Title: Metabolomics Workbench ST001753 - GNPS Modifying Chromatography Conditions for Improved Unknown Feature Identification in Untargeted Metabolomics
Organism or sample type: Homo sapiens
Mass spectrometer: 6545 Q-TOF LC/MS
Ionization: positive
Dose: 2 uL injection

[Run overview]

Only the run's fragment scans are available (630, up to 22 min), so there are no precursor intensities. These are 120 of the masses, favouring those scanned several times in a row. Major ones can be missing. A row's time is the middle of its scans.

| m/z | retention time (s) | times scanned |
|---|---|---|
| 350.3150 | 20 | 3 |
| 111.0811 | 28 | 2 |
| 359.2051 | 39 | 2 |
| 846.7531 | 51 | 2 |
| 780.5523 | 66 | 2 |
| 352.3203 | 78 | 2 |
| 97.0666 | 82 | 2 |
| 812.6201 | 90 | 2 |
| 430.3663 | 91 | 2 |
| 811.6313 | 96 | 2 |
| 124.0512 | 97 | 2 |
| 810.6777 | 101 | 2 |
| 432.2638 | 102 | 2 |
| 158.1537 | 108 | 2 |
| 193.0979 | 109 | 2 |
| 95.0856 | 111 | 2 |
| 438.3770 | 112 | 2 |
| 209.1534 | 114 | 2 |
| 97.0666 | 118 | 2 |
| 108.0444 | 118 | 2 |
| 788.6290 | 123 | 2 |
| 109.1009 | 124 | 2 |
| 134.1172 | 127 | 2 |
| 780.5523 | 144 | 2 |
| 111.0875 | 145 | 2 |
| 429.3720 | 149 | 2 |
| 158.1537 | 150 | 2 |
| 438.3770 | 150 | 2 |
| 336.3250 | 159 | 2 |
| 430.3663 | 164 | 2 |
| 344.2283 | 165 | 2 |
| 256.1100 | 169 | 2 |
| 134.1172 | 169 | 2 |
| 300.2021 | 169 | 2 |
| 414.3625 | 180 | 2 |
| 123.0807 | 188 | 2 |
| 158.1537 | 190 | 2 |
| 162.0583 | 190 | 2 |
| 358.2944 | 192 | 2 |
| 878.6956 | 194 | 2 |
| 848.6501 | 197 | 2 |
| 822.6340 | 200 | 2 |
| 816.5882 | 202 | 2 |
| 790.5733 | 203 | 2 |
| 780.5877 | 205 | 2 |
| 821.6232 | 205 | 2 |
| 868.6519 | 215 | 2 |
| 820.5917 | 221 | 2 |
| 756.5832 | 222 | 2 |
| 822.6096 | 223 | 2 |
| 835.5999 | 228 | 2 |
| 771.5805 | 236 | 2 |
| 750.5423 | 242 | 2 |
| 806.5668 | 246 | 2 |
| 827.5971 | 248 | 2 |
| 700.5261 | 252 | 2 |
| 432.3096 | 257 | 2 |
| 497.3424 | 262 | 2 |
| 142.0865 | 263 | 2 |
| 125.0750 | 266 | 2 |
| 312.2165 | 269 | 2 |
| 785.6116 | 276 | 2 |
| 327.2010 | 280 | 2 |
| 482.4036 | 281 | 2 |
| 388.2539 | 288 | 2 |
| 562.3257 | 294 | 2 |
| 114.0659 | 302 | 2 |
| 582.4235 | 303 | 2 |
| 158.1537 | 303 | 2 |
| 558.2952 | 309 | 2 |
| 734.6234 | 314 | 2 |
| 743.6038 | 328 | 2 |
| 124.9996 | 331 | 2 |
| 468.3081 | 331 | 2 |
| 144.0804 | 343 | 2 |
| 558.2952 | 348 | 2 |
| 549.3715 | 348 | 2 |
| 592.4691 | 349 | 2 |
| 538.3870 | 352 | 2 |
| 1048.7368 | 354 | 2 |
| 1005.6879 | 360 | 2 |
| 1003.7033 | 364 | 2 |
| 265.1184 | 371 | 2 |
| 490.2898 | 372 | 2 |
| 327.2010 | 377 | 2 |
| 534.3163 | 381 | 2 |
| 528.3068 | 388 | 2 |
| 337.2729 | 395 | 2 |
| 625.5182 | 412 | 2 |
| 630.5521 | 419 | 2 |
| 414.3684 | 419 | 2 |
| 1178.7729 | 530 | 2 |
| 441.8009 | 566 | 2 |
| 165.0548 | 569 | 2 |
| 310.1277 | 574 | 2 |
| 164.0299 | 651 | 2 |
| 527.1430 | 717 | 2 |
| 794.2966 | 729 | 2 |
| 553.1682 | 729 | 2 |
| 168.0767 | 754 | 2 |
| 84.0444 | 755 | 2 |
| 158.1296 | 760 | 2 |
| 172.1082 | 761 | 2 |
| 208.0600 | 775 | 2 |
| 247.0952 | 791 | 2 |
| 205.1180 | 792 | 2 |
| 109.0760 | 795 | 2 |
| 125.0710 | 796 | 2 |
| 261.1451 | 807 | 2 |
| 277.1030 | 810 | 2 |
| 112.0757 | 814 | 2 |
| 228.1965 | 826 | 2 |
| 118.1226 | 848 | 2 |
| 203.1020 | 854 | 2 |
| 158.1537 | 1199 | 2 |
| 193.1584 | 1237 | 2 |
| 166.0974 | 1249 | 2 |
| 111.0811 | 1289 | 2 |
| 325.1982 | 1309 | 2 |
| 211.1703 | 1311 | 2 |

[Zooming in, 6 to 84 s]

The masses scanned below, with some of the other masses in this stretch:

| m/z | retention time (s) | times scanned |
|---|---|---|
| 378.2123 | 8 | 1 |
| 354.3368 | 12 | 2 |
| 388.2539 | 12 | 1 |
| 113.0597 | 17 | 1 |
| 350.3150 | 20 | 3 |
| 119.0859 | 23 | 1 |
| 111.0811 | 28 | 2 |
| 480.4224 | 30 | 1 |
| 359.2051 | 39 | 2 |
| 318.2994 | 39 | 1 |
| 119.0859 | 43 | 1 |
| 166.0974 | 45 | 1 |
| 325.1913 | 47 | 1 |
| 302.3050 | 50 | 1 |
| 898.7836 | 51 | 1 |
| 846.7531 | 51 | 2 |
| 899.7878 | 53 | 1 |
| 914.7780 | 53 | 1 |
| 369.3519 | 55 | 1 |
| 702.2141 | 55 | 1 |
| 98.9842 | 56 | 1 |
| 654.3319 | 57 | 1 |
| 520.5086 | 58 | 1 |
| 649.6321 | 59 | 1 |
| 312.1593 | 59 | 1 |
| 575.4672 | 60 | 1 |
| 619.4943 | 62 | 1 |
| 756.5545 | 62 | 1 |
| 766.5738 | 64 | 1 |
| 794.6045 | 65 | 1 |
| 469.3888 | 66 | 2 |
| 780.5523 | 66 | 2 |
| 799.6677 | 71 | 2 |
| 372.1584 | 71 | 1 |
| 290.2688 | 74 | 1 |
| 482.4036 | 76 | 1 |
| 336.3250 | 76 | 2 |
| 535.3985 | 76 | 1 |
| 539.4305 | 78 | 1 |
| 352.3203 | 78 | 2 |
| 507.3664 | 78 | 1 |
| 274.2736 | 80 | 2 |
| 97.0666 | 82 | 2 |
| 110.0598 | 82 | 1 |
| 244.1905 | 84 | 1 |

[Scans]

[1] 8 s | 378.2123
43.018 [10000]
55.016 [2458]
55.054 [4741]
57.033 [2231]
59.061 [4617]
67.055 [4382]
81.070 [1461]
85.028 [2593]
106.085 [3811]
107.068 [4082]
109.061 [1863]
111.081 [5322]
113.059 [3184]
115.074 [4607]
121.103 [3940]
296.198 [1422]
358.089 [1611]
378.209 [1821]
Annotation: Low-mass fragments fit 111.081 C7H11O+, 106.085 C4H12NO2+, 85.028 C4H5O2+, 81.070 C6H9+, 67.055 C5H7+, 59.061 C2H7N2+, 57.033 C3H5O+, 55.054 C4H7+, 43.018 C2H3O+.

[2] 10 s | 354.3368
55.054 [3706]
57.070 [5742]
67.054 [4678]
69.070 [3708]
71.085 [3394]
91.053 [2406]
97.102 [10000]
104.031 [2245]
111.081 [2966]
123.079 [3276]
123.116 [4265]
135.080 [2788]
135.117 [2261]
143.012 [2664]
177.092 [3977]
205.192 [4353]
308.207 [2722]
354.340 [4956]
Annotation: Ion formula probably C22H44NO2+. Confidence 0.82.
Peak formulas, by exact mass: m/z 354.340 C22H44NO2+ (precursor); m/z 135.117 C10H15+; m/z 135.080 C9H11O+; m/z 123.116 C9H15+; m/z 123.079 C8H11O+; m/z 111.081 C7H11O+; m/z 97.102 C7H13+; m/z 71.085 C5H11+; m/z 69.070 C5H9+; m/z 67.054 C5H7+; m/z 57.070 C4H9+; m/z 55.054 C4H7+

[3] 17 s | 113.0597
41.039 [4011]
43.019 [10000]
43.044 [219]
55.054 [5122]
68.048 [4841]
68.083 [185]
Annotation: Likely formula C6H8O2 ([M+H]+, ion C6H9O2+). Confidence 0.97.
Candidates for C6H8O2 [M+H]+, with the chance of each: 1,3-Cyclohexanedione, O=C1CCCC(=O)C1: 35%; other: 65%
Peak formulas, by exact mass: m/z 55.054 C4H7+ loss of C2H2O2; m/z 43.019 C2H3O+ loss of C4H6O; m/z 41.039 C3H5+ loss of C3H4O2

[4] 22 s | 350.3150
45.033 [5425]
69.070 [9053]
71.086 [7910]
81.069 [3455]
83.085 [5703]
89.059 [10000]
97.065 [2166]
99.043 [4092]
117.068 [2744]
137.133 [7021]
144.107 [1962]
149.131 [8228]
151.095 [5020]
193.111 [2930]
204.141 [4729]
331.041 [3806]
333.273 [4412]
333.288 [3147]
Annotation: Losses from the precursor: NH3 to 333.288. Ranked ion formulas (unconfirmed): C21H40N3O+ 0.59. Top candidate: [M+H]+ of C21H39N3O. Assuming C21H40N3O+: fragment formulas: 333.288 C21H37N2O+, 149.131 C11H17+, 137.133 C10H17+, 97.065 C6H9O+, 83.085 C6H11+, 81.069 C6H9+, 71.086 C5H11+, 69.070 C5H9+, 45.033 C2H5O+.

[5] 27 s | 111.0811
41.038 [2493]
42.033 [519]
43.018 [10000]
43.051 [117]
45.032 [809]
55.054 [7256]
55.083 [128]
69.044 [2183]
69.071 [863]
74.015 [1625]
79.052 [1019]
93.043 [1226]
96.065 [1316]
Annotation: Ion formula probably C7H11O+. This spectrum alone may not be enough to confirm it. Confidence 0.62.
Peak formulas, by exact mass: m/z 55.054 C4H7+ loss of C3H4O; m/z 43.018 C2H3O+ loss of C5H8; m/z 41.038 C3H5+ loss of C4H6O

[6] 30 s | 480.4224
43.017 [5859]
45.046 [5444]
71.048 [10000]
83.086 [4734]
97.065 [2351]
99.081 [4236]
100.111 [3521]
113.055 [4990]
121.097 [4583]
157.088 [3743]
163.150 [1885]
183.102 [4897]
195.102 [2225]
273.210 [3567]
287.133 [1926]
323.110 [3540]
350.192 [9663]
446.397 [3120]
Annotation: Low-mass fragments fit 97.065 C6H9O+, 83.086 C6H11+, 43.017 C2H3O+.

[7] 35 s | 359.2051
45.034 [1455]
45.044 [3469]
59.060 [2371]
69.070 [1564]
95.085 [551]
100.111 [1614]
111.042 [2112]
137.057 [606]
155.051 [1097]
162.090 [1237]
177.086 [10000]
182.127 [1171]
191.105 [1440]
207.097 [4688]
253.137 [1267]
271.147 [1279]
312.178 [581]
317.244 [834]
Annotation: Low-mass fragments fit 100.111 C6H14N+, 69.070 C5H9+, 59.060 C2H7N2+, 45.034 C2H5O+.

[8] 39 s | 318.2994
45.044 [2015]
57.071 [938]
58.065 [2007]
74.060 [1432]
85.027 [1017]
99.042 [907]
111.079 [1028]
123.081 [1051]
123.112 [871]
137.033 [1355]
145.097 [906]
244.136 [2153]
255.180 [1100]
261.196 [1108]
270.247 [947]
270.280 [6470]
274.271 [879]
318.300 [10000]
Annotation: Ion formula probably C18H40NO3+.

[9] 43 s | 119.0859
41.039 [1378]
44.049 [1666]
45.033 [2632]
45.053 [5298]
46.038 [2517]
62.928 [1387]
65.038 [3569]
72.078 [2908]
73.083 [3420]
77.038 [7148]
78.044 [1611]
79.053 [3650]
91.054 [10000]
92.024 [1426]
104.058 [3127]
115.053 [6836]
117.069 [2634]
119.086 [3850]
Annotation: The ion is C9H11+.

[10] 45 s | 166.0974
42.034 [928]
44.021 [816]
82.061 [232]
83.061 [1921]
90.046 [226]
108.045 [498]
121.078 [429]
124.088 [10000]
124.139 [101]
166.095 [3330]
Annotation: Likely formula C8H11N3O ([M+H]+, ion C8H12N3O+).

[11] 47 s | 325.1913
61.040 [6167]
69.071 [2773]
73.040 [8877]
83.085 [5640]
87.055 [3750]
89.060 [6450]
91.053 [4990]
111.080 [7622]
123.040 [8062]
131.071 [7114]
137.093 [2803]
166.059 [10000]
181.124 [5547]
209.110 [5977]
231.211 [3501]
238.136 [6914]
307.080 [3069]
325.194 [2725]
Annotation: Low-mass fragments fit 89.060 C4H9O2+, 87.055 C3H7N2O+, 83.085 C6H11+, 73.040 C2H5N2O+, 69.071 C5H9+. Possible markers: 89.060 (polyethylene glycol unit).

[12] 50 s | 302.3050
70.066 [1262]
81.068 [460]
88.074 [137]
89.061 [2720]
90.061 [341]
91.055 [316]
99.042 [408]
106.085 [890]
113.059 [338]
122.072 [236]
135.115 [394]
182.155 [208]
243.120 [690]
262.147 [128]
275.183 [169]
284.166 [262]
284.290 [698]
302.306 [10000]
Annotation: Ion formula probably C18H40NO2+.

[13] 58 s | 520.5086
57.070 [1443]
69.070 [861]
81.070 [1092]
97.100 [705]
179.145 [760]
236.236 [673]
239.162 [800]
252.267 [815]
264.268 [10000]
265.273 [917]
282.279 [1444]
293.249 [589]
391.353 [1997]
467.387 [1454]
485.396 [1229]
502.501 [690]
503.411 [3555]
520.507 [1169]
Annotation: Level 3: Cer 18:1;O2/16:0 | C34H67NO3 | [M+H-H2O]+.
Peak formulas, by exact mass: m/z 520.507 C34H66NO2+ (precursor); m/z 293.249 C19H33O2+; m/z 282.279 C18H36NO+; m/z 264.268 C18H34N+; m/z 252.267 C17H34N+; m/z 236.236 C16H30N+; m/z 97.100 C7H13+; m/z 81.070 C6H9+; m/z 69.070 C5H9+; m/z 57.070 C4H9+

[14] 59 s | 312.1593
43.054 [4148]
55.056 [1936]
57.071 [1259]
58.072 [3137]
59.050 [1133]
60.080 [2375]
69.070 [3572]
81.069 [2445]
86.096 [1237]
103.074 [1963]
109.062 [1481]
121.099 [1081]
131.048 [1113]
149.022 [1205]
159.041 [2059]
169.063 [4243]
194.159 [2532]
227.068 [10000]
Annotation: Low-mass fragments fit 86.096 C5H12N+, 81.069 C6H9+, 69.070 C5H9+, 60.080 C3H10N+, 59.050 C3H7O+, 57.071 C4H9+, 43.054 C3H7+. Ranked ion formulas (unconfirmed): C11H26N3O5S+ 0.08.

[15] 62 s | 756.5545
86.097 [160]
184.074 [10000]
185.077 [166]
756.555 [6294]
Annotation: Likely formula C42H78NO8P ([M+H]+, ion C42H79NO8P+). Confidence 0.95. Class: Glycerophospholipids.
Peak formulas, by exact mass: m/z 756.555 C42H79NO8P+ (precursor); m/z 184.074 C5H15NO4P+

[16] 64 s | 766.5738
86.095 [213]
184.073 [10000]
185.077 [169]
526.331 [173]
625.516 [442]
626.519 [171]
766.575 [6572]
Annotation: Level 3: PC O-36:5 | C44H80NO7P | [M+H]+.
Peak formulas, by exact mass: m/z 766.575 C44H81NO7P+ (precursor); m/z 184.073 C5H15NO4P+

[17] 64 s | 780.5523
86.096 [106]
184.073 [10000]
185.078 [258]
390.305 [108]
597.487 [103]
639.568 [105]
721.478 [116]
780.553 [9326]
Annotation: Fragments are those of a phosphatidylcholine. Mass fits PC 36:5, C44H78NO8P, as [M+H]+.
Peak formulas, by exact mass: m/z 780.553 C44H79NO8P+ (precursor); m/z 184.073 C5H15NO4P+

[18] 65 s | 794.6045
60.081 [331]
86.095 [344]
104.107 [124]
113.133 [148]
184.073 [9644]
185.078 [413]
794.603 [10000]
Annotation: Level 3: PC O-38:5 | C46H84NO7P | [M+H]+. Sum composition; the individual chains are not resolved.
Peak formulas, by exact mass: m/z 794.603 C46H85NO7P+ (precursor); m/z 184.073 C5H15NO4P+

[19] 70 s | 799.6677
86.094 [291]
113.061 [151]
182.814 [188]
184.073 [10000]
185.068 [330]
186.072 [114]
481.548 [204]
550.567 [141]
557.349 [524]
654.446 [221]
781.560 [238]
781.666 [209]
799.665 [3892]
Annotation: [M+H]+ of SM 41:2;O2, C46H91N2O6P (rule-based lipid annotation).
Peak formulas, by exact mass: m/z 799.665 C46H92N2O6P+ (precursor); m/z 184.073 C5H15NO4P+

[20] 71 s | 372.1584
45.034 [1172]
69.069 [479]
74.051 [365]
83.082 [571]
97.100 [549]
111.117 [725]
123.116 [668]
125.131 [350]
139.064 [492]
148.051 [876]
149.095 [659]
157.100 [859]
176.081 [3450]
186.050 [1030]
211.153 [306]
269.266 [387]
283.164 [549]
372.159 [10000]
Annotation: Best structure, with high confidence: Trazodone, O=c1n(CCCN2CCN(c3cccc(Cl)c3)CC2)nc2ccccn12 (C19H22ClN5O, [M+H]+). Confidence 1.00. Class: Diazinanes.
Candidates for C19H22ClN5O [M+H]+, with the chance of each: Trazodone, O=c1n(CCCN2CCN(c3cccc(Cl)c3)CC2)nc2ccccn12: 100%; other: 0%
Peak formulas, by exact mass: m/z 372.159 C19H23ClN5O+ (precursor); m/z 176.081 C9H10N3O+ (piece *CCCn1nc2ccccn2c1=O); m/z 148.051 C7H6N3O+ (piece *Cn1nc2ccccn2c1=O); m/z 139.064 C4H12ClN2O+; m/z 123.116 C9H15+; m/z 111.117 C8H15+; m/z 97.100 C7H13+; m/z 69.069 C5H9+; m/z 45.034 C2H5O+

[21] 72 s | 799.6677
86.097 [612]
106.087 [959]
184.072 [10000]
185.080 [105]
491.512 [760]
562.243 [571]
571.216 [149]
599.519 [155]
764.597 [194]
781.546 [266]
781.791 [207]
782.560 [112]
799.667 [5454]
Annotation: [M+H]+ of SM 41:2;O2, C46H91N2O6P (rule-based lipid annotation).
Peak formulas, by exact mass: m/z 799.667 C46H92N2O6P+ (precursor); m/z 184.072 C5H15NO4P+; m/z 106.087 C4H12NO2+; m/z 86.097 C5H12N+

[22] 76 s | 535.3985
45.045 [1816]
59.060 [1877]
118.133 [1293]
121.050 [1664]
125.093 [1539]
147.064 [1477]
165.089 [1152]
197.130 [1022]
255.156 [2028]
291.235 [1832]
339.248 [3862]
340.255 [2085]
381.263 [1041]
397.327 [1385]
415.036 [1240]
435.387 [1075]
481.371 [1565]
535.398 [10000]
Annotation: Low-mass fragments fit 118.133 C5H16N3+, 59.060 C2H7N2+.

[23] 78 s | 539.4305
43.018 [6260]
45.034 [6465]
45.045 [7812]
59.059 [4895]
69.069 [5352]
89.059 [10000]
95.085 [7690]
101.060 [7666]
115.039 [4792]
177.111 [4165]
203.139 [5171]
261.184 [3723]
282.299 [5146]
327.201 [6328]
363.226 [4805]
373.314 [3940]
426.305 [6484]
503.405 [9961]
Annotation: Low-mass fragments fit 115.039 C5H7O3+, 101.060 C5H9O2+, 95.085 C7H11+, 89.059 C4H9O2+, 69.069 C5H9+, 59.059 C2H7N2+, 45.034 C2H5O+, 43.018 C2H3O+. Possible markers: 89.059 (polyethylene glycol unit).

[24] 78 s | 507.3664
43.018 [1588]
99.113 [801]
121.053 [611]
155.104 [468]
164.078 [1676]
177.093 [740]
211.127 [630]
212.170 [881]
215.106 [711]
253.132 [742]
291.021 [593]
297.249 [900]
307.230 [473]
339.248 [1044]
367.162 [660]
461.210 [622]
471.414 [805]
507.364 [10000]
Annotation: Low-mass fragments fit 43.018 C2H3O+.

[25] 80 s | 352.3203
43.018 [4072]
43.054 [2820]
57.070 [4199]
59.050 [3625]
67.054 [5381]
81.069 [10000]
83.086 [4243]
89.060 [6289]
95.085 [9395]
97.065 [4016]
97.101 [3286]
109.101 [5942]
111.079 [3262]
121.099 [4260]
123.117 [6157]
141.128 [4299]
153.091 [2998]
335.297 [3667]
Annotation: Ion formula probably C22H42NO2+. Confidence 0.82.
Peak formulas, by exact mass: m/z 153.091 C9H13O2+ loss of C13H29N; m/z 141.128 C9H17O+; m/z 123.117 C9H15+; m/z 111.079 C7H11O+; m/z 109.101 C8H13+; m/z 97.101 C7H13+; m/z 97.065 C6H9O+; m/z 95.085 C7H11+; m/z 83.086 C6H11+; m/z 81.069 C6H9+; m/z 67.054 C5H7+; m/z 59.050 C3H7O+; m/z 57.070 C4H9+; m/z 43.054 C3H7+; m/z 43.018 C2H3O+

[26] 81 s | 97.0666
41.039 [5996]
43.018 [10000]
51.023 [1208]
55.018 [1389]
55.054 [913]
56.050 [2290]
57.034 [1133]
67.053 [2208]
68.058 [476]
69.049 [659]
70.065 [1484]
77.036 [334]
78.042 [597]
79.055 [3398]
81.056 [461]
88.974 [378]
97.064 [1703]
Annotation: Low-mass fragments fit 79.055 C6H7+, 57.034 C3H5O+, 55.054 C4H7+, 55.018 C3H3O+, 51.023 C4H3+, 43.018 C2H3O+, 41.039 C3H5+.

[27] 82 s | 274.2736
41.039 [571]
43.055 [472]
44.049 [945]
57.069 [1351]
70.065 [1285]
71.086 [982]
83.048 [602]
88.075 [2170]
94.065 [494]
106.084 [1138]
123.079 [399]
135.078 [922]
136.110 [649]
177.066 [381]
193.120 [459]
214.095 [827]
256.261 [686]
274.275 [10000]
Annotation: Likely formula C16H35NO2 ([M+H]+, ion C16H36NO2+). Confidence 0.97.
Candidates, with the chance of each: Lauryldiethanolamine, CCCCCCCCCCCCN(CCO)CCO as [M+H]+: 35%; Palmitic acid, CCCCCCCCCCCCCCCC(=O)O as [M+NH4]+: 25%; Methyl pentadecanoate, CCCCCCCCCCCCCCC(=O)OC as [M+NH4]+: 3%; other: 37%
Peak formulas, by exact mass: m/z 274.275 C16H36NO2+ (precursor); m/z 256.261 C16H34NO+ loss of H2O; m/z 88.075 C4H10NO+ loss of C12H26O; m/z 83.048 C5H7O+; m/z 71.086 C5H11+; m/z 70.065 C4H8N+; m/z 57.069 C4H9+; m/z 44.049 C2H6N+; m/z 43.055 C3H7+; m/z 41.039 C3H5+

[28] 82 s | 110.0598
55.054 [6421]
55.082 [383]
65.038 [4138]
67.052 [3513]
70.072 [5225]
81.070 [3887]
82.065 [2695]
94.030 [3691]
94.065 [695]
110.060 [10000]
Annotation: Likely formula C6H7NO ([M+H]+, ion C6H8NO+).

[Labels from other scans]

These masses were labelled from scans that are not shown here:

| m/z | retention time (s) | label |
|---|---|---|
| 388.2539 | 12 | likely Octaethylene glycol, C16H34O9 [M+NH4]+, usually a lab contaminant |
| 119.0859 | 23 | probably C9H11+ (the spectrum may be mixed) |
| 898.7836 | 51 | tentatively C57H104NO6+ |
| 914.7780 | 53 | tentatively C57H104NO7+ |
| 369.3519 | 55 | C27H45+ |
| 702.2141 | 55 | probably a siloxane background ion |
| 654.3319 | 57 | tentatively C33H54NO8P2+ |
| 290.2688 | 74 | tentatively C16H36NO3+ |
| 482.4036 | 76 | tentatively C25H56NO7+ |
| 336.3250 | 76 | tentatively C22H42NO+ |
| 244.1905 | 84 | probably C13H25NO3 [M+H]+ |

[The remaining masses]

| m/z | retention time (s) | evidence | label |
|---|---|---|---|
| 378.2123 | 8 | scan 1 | unknown |
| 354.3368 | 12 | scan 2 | tentatively C22H44NO2+ |
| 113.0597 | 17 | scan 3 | probably C6H8O2 [M+H]+ |
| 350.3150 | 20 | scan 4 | unknown |
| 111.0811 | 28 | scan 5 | tentatively C7H11O+ |
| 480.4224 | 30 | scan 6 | unknown |
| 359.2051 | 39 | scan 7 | unknown |
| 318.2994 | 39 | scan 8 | tentatively C18H40NO3+ |
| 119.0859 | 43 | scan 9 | probably C9H11+ |
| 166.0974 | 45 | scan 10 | probably C8H11N3O [M+H]+ |
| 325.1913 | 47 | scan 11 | unknown |
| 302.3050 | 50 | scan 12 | tentatively C18H40NO2+ |
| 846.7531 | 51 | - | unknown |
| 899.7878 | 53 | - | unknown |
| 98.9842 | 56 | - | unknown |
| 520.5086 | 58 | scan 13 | Cer 18:1;O2/16:0, C34H67NO3 [M+H-H2O]+ |
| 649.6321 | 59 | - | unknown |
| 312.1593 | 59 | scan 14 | unknown |
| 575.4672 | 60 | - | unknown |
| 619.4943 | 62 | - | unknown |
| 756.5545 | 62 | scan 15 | probably C42H78NO8P [M+H]+ |
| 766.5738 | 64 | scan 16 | PC O-36:5, C44H80NO7P [M+H]+ |
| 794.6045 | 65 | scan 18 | PC O-38:5, C46H84NO7P [M+H]+ |
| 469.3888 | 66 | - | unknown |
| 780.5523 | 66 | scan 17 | PC 36:5, C44H78NO8P [M+H]+ |
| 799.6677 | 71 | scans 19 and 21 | SM 41:2;O2, C46H91N2O6P [M+H]+ |
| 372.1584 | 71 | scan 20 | Trazodone, C19H22ClN5O [M+H]+ |
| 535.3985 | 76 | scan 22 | unknown |
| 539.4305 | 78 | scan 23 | unknown |
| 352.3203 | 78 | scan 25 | tentatively C22H42NO2+ |
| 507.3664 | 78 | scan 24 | unknown |
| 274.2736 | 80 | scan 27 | probably C16H35NO2 [M+H]+ |
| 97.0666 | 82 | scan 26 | unknown |
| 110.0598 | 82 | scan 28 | probably C6H7NO [M+H]+ |